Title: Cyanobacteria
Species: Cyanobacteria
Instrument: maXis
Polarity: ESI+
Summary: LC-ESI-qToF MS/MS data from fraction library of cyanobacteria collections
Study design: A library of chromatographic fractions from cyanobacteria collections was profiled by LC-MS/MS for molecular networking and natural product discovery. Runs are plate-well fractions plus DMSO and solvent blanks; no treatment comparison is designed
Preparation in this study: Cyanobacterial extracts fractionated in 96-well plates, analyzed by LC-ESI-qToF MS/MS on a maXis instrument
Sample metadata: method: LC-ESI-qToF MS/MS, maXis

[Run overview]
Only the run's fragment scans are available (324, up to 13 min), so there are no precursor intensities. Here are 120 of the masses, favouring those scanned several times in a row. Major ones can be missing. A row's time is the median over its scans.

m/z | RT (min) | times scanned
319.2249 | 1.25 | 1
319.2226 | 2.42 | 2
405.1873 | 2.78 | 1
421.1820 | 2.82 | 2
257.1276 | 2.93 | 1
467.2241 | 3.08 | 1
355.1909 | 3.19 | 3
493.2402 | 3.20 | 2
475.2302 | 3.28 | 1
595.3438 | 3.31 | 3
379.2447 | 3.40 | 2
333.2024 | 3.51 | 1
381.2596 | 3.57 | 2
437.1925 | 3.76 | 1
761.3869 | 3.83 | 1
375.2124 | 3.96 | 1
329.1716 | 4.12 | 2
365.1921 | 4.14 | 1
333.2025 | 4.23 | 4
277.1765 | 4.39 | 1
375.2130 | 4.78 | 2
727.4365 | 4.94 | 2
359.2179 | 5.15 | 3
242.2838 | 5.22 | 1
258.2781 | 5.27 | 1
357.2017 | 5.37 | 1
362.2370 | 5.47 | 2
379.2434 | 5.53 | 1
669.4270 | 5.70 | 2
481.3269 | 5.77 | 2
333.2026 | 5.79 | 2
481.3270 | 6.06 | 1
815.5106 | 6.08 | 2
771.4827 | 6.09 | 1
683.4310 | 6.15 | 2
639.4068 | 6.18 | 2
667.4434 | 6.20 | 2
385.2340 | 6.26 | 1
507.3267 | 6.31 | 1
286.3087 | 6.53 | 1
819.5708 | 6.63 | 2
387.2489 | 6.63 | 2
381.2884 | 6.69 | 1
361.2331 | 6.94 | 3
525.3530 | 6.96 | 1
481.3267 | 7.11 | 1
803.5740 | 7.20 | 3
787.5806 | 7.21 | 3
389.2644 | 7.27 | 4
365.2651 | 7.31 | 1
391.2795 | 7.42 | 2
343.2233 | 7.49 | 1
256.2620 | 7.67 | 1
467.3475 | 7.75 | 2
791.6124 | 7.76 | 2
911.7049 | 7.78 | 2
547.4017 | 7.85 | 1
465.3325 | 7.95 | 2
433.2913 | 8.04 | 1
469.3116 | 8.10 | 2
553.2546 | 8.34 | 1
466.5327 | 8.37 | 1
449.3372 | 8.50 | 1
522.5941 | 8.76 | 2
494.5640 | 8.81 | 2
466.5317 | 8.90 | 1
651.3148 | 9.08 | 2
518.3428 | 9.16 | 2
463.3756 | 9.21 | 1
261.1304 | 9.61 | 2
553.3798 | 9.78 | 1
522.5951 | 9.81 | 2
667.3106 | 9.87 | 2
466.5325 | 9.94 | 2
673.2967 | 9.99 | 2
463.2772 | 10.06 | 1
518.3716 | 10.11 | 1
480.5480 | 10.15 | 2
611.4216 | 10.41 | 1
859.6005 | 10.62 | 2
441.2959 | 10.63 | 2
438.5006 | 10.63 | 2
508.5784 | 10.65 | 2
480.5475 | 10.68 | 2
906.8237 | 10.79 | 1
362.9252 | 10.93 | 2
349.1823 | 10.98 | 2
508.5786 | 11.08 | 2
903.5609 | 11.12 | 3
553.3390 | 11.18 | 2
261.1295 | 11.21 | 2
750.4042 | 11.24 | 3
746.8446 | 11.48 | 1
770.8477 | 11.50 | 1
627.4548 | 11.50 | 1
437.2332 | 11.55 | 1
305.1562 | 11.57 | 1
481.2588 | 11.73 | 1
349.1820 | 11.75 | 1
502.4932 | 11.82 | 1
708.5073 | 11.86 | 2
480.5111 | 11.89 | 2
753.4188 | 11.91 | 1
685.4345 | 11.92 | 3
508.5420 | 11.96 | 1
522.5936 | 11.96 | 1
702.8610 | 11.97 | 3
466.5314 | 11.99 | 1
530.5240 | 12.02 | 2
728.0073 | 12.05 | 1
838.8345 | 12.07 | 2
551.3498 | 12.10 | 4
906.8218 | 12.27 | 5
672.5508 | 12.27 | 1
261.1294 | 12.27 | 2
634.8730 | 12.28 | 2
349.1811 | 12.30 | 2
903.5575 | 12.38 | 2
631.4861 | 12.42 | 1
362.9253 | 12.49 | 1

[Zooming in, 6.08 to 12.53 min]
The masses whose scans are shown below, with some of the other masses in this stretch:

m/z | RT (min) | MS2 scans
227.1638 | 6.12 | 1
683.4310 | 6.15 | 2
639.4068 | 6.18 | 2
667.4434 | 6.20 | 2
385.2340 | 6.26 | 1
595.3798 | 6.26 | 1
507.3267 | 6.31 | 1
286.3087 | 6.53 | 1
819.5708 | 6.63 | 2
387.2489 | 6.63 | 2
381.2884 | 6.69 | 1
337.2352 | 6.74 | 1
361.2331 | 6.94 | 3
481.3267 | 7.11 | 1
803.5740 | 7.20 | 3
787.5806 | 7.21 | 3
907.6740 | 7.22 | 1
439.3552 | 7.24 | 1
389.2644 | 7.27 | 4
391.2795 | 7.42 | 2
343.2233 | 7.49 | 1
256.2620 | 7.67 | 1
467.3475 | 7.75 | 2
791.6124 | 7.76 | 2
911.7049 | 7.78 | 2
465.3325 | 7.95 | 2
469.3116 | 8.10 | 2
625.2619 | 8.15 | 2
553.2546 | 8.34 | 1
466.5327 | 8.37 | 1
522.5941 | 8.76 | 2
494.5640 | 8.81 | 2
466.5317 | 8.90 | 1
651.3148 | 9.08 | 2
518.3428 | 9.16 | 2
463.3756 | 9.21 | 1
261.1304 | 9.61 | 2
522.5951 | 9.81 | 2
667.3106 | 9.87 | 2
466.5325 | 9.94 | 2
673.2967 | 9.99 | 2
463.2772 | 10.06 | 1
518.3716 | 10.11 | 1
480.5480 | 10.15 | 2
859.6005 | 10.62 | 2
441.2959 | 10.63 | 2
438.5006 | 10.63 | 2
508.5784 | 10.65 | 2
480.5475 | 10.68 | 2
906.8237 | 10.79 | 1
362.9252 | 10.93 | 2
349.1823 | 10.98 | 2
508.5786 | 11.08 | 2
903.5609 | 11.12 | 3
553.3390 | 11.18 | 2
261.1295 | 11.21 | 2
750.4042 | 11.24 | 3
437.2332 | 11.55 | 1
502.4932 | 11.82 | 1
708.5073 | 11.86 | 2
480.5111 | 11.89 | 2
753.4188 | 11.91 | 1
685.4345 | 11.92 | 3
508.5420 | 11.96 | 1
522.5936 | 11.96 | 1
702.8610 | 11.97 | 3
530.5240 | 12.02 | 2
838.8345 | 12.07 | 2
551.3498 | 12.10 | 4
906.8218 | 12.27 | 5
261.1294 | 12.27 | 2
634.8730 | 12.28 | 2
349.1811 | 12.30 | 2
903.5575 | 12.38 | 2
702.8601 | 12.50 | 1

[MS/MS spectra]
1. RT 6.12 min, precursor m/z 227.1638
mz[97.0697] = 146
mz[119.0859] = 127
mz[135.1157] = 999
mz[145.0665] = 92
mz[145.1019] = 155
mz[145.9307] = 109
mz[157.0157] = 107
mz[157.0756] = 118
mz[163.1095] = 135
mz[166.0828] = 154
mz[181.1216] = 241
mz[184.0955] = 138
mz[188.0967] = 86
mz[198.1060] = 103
Tentative composition C13H23O3+. Confidence 0.84.
Ranked candidates for C13H22O3 [M+H]+: 12% ethyl 5,5,7-trimethyl-1-oxaspiro[2.5]octane-2-carboxylate, CCOC(=O)C1OC12CC(C)CC(C)(C)C2 | 3% CCC(=O)OC1CC(C(C)(C)O)CC=C1C | 3% ethyl 4,7,7-trimethyl-1-oxaspiro[2.5]octane-2-carboxylate, CCOC(=O)C1OC12CC(C)(C)CCC2C | 82% something else
Fragment ions: 181.1216 = C11H17O2+ (loss of C2H6O) | 145.1019 = C11H13+ | 135.1157 = C10H15+ (loss of C3H8O3) | 119.0859 = C9H11+

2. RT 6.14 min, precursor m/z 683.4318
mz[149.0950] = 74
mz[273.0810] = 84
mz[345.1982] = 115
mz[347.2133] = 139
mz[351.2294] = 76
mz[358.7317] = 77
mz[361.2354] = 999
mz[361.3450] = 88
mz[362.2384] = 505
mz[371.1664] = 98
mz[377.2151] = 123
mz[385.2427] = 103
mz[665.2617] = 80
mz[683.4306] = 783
Tentative composition C35H64NaO11+. This ion alone may not settle the call. Confidence 0.66.
Fragment ions: 683.4306 = C35H64NaO11+ precursor | 385.2427 = C17H37O9+ | 273.0810 = C8H17O10+

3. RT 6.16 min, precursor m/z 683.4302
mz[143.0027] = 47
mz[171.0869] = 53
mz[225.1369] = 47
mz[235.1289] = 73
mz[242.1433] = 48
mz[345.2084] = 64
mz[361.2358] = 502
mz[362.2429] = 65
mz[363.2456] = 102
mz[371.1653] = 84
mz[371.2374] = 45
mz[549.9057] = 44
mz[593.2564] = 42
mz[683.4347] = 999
Tentative composition C35H64NaO11+. This ion alone may not settle the call. Confidence 0.59.
Fragment ions: 683.4347 = C35H64NaO11+ precursor | 345.2084 = C21H29O4+ | 235.1289 = C12H20NaO3+

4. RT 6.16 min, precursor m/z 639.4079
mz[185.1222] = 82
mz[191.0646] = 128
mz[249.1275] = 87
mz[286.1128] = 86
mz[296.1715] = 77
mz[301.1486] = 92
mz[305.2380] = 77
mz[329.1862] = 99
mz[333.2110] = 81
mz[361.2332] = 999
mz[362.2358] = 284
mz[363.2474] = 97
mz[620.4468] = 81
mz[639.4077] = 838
Tentatively Nonoxynol-9, CCCCCCCCCc1ccc(OCCOCCOCCOCCOCCOCCOCCOCCOCCO)cc1 or a related isomer (C33H60O10, [M+Na]+). This ion alone may not settle the call. Confidence 0.63.
Fragment ions: 639.4077 = C33H60NaO10+ precursor | 363.2474 = C20H36NaO4+ | 361.2332 = C20H34NaO4+ | 301.1486 = C11H25O9+

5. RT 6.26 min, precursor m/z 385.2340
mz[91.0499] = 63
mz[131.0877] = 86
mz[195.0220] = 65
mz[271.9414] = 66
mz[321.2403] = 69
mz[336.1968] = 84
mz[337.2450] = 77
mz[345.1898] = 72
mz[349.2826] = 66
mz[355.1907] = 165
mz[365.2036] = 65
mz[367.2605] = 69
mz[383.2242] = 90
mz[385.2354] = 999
Tentative composition C22H34NaO4+. This scan alone may not settle the call.

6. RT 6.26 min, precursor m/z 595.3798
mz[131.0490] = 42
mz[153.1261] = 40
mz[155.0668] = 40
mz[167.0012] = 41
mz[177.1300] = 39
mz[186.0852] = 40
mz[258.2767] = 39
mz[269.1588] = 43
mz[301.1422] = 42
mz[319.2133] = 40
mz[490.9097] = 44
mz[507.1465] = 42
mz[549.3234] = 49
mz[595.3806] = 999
Tentative composition C31H56NaO9+. This ion alone may not settle the call.

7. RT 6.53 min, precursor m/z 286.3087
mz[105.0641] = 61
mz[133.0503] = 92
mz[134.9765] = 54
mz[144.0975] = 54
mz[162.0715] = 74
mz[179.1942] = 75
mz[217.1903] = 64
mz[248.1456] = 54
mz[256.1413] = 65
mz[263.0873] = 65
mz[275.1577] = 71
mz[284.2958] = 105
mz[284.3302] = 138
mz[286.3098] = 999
Tentative composition C18H40NO+. This scan alone may not settle the call.

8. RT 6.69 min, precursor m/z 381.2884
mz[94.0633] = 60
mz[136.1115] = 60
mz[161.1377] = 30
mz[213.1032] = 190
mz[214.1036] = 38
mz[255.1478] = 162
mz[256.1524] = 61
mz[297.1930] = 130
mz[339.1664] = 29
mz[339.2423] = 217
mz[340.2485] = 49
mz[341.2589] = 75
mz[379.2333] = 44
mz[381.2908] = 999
Tentative composition C25H37N2O+. This scan alone may not settle the call. Confidence 0.69.
Fragment ions: 381.2908 = C25H37N2O+ precursor | 341.2589 = C22H33N2O+ (loss of C3H4) | 339.2423 = C22H31N2O+ (loss of C3H6) | 297.1930 = C19H25N2O+ (loss of C6H12) | 255.1478 = C16H19N2O+ | 213.1032 = C13H13N2O+ | 136.1115 = C9H14N+ | 94.0633 = C6H8N+

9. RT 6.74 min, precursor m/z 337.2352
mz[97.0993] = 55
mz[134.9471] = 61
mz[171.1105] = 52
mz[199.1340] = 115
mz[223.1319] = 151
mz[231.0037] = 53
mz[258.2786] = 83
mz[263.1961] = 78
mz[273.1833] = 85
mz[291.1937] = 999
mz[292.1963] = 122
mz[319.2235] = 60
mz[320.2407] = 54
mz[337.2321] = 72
Tentative composition C20H33O4+. Confidence 0.61.
Fragment ions: 319.2235 = C20H31O3+ (loss of H2O) | 291.1937 = C18H27O3+ (loss of C2H6O) | 273.1833 = C18H25O2+ | 223.1319 = C13H19O3+ | 199.1340 = C11H19O3+ | 97.0993 = C7H13+

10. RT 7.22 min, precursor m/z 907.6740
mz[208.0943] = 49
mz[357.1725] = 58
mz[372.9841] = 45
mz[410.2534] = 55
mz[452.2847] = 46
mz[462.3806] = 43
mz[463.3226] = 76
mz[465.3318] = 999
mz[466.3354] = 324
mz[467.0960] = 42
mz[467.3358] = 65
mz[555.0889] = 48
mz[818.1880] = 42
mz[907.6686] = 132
Tentative composition C58H92NaO6+. This scan alone may not settle the call. Confidence 0.81.
Fragment ions: 907.6686 = C58H92NaO6+ precursor | 357.1725 = C21H25O5+

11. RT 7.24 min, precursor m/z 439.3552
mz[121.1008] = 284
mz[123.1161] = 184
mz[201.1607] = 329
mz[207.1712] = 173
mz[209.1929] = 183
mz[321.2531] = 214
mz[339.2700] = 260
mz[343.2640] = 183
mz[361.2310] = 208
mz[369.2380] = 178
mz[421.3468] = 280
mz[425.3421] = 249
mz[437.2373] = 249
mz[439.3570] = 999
Tentative composition C30H47O2+.

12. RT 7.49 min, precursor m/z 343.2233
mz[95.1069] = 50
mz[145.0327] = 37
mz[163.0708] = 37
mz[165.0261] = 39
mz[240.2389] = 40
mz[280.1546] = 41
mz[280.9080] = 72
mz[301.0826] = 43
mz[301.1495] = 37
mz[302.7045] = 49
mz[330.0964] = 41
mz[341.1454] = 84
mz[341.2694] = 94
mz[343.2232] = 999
Ion formula C20H32NaO3+; adduct and structure open. This ion alone may not settle the call.

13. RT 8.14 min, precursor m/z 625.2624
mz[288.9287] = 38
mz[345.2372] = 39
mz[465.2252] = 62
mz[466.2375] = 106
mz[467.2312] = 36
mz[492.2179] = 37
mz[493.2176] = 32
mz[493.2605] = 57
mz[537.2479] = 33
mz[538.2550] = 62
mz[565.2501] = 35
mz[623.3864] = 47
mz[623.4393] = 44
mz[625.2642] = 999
Tentative composition C32H42NaO11+.

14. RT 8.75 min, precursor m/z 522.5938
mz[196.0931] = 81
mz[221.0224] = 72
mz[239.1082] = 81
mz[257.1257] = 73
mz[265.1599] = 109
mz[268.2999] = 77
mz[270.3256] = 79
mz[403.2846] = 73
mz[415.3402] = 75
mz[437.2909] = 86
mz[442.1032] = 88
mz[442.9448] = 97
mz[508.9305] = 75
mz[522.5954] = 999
Tentative composition C36H76N+. This scan alone may not settle the call.

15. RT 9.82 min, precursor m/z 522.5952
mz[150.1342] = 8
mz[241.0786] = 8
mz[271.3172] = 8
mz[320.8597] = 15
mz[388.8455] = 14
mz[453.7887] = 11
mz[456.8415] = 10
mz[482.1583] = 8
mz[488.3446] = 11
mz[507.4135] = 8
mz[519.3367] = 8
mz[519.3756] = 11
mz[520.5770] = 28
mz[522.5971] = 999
Tentative composition C36H76N+.

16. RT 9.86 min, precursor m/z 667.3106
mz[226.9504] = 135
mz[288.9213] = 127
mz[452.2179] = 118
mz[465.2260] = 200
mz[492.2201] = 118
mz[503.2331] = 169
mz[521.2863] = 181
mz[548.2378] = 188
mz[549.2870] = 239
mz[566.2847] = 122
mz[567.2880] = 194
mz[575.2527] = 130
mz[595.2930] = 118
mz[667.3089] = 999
C38H43N4O7+; most likely C38H42N4O7 as [M+H]+. No structure assigned. This scan alone may not settle the call. Confidence 0.80.
Ranked candidates for C38H42N4O7 [M+H]+: 32% C=Cc1c(C)c2cc3nc(c4c5nc(cc6[nH]c(cc1[nH]2)c(C)c6CC)C(C)=C5C(=O)OC4(O)C(=O)OCC)C(CCC(=O)OCC)C3C | 4% COC(=O)CCC1=C(C)C2=NC1=CC1=NC(=Cc3[nH]c(c(=C(C)O)c3C)=CC3=NC(=C2)C(CCC(=O)OC)=C3C)C(C)=C1CCC(=O)OC | 3% CCOC(=O)CC(O)=c1c(C)c2[nH]c1=CC1=NC(=CC3=NC(=CC4=NC(=C2)C(C)=C4CCC(=O)OC)C(CCC(=O)OC)=C3C)C(C)=C1C | 61% something else
Fragment ions: 667.3089 = C38H43N4O7+ precursor | 595.2930 = C35H39N4O5+ (loss of C3H4O2) | 567.2880 = C35H39N2O5+ | 492.2201 = C32H30NO4+

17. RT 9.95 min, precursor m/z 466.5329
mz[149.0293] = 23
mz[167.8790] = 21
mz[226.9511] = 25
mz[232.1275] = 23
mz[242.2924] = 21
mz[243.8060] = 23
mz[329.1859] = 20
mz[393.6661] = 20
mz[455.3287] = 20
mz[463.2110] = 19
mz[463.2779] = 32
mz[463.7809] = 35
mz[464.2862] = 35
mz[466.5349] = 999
Tentative composition C32H68N+. This scan alone may not settle the call.

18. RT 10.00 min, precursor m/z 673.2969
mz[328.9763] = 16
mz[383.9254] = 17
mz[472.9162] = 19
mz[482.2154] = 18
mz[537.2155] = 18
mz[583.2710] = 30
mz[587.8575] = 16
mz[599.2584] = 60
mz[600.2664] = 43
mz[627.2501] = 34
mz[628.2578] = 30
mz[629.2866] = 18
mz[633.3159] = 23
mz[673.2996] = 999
C38H42N4NaO6+; most likely C38H42N4O6 as [M+Na]+. No structure assigned. This scan alone may not settle the call. Confidence 0.76.
Fragment ions: 673.2996 = C38H42N4NaO6+ precursor | 600.2664 = C37H39NNaO5+ (loss of CH3N3O)

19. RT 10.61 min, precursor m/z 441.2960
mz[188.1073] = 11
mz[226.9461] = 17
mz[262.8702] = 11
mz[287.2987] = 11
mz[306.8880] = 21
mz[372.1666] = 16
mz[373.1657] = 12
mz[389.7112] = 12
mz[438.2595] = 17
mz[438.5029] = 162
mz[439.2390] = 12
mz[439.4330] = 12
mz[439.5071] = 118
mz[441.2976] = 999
Tentative composition C26H42NaO4+. This scan alone may not settle the call.

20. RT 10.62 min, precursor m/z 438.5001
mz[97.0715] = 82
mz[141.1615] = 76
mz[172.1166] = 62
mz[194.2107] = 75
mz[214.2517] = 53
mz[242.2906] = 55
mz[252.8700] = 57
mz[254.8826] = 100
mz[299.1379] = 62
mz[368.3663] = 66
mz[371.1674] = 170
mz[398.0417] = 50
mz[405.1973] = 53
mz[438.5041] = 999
Tentative composition C30H64N+. This scan alone may not settle the call.

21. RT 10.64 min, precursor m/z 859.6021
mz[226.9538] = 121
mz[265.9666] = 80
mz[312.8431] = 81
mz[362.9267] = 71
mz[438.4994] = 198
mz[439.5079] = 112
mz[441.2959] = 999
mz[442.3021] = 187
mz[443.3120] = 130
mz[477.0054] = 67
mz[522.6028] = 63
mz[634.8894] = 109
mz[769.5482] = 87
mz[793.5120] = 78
Ion formula C52H84NaO8+; adduct and structure open. This scan alone may not settle the call. Confidence 0.96.

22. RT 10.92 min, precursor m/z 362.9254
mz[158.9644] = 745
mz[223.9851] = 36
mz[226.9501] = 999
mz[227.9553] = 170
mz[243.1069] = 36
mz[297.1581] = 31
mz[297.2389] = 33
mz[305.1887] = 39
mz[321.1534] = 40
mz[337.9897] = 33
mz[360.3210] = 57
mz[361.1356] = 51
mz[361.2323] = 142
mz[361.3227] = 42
Likely salt cluster ion. Confidence 0.80.

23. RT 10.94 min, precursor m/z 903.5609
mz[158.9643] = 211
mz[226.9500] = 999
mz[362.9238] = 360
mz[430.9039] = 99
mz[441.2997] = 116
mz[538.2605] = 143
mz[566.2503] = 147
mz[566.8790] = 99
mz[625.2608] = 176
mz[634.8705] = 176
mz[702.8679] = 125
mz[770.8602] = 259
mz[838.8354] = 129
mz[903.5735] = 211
Tentative composition C55H75N4O7+. This scan alone may not settle the call. Much of the strong signal is not assigned to this ion.

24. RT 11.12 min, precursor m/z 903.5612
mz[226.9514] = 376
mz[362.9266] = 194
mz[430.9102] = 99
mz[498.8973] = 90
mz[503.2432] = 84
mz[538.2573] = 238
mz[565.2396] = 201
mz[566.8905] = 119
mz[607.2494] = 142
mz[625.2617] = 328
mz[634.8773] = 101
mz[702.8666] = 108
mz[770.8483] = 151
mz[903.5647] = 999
C55H75N4O7+; most likely C55H74N4O7 as [M+H]+. No structure assigned.

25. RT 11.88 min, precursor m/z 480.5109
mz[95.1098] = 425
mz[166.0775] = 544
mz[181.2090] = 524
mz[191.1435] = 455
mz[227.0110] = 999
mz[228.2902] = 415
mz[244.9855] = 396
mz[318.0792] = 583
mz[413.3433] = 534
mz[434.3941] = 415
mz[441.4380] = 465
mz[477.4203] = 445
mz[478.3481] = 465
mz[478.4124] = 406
Tentative composition C32H66NO+. This scan alone may not settle the call. Much of the strong signal is not assigned to this ion.

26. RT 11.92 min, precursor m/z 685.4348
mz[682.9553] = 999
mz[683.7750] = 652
Tentative composition C42H63NaO4P+. This ion alone may not settle the call.

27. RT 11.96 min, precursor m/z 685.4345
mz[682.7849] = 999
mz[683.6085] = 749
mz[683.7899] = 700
Ion formula C42H63NaO4P+; adduct and structure open. This ion alone may not settle the call.

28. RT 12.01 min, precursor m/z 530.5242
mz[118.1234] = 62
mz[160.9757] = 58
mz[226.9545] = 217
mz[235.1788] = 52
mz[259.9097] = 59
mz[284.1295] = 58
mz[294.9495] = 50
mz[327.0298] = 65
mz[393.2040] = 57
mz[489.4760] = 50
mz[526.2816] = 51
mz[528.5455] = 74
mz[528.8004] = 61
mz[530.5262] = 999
Tentative composition C34H69NNaO+. This ion alone may not settle the call.

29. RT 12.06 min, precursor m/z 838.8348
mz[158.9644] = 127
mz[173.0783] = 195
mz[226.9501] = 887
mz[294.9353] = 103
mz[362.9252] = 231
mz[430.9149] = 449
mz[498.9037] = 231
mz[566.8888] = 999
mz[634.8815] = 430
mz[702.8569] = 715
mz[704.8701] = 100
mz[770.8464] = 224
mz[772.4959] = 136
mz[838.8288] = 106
Likely salt cluster ion. Confidence 0.92.

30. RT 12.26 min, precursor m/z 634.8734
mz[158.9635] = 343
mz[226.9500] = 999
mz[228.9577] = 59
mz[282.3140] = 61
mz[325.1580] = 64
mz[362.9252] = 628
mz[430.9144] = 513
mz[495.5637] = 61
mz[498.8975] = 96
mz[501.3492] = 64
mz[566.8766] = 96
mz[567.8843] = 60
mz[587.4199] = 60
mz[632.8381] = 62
Likely salt cluster ion. Confidence 0.80.

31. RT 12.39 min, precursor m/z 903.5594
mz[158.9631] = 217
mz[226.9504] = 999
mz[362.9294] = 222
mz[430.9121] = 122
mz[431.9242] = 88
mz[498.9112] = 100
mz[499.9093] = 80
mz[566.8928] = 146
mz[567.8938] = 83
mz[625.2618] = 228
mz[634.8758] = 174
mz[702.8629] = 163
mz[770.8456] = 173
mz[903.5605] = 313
Tentative composition C55H75N4O7+. This scan alone may not settle the call. Much of the strong signal is not assigned to this ion.

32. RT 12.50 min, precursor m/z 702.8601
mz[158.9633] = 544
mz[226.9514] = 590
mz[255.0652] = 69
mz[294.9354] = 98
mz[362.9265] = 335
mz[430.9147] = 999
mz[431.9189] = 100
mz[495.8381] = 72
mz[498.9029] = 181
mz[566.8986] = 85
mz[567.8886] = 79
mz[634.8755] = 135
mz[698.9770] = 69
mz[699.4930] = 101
Likely salt cluster ion. Confidence 0.91.

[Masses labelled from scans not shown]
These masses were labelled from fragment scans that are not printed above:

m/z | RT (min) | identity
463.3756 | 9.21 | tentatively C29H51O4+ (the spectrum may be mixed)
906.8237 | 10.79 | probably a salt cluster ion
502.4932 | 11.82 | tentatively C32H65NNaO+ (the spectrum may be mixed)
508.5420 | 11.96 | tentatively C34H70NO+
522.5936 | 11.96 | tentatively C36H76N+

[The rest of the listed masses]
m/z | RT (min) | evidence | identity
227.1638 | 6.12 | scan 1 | tentatively C13H23O3+
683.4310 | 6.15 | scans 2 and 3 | tentatively C35H64NaO11+
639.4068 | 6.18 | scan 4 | tentatively Nonoxynol-9 or an isomer, C33H60O10 [M+Na]+, usually a lab contaminant
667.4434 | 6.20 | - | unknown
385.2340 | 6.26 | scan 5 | tentatively C22H34NaO4+
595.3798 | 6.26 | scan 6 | tentatively C31H56NaO9+
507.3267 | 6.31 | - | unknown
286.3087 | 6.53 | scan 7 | tentatively C18H40NO+
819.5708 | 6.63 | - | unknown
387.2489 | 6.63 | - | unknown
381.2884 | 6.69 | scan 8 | tentatively C25H37N2O+
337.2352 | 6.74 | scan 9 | tentatively C20H33O4+
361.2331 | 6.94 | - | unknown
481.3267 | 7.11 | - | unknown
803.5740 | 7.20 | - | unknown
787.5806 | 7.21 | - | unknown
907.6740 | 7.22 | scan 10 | tentatively C58H92NaO6+
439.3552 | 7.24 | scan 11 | tentatively C30H47O2+
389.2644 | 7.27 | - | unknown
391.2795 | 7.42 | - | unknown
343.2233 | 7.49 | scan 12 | probably C20H32NaO3+
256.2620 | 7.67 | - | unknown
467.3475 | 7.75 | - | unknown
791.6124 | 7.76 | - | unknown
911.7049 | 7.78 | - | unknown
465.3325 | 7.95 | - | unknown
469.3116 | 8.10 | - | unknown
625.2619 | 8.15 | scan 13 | tentatively C32H42NaO11+
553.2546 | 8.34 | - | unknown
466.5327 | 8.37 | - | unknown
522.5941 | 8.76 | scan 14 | tentatively C36H76N+
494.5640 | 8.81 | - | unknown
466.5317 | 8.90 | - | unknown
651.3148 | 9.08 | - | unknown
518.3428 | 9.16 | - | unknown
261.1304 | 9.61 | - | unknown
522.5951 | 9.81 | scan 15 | tentatively C36H76N+
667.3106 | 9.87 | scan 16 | probably C38H42N4O7 [M+H]+
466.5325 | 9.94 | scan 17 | tentatively C32H68N+
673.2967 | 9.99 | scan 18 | probably C38H42N4O6 [M+Na]+
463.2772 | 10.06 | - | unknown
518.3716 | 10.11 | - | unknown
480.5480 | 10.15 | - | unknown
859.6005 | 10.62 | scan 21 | probably C52H84NaO8+
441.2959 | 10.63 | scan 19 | tentatively C26H42NaO4+
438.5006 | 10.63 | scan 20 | tentatively C30H64N+
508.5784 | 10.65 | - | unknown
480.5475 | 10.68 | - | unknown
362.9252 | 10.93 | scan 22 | probably a salt cluster ion
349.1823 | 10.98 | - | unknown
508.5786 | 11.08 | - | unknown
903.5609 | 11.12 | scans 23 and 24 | probably C55H74N4O7 [M+H]+
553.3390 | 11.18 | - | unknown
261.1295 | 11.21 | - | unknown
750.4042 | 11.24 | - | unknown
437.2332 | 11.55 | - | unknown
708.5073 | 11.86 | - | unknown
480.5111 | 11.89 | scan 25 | tentatively C32H66NO+ (the spectrum may be mixed)
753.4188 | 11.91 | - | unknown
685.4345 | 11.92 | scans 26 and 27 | tentatively C42H63NaO4P+
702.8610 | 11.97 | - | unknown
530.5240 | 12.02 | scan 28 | tentatively C34H69NNaO+
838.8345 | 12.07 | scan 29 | probably a salt cluster ion
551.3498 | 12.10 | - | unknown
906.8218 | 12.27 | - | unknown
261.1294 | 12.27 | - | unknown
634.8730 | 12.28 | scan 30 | probably a salt cluster ion
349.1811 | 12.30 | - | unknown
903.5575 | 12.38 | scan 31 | tentatively C55H75N4O7+ (the spectrum may be mixed)
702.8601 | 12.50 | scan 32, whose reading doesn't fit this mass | unknown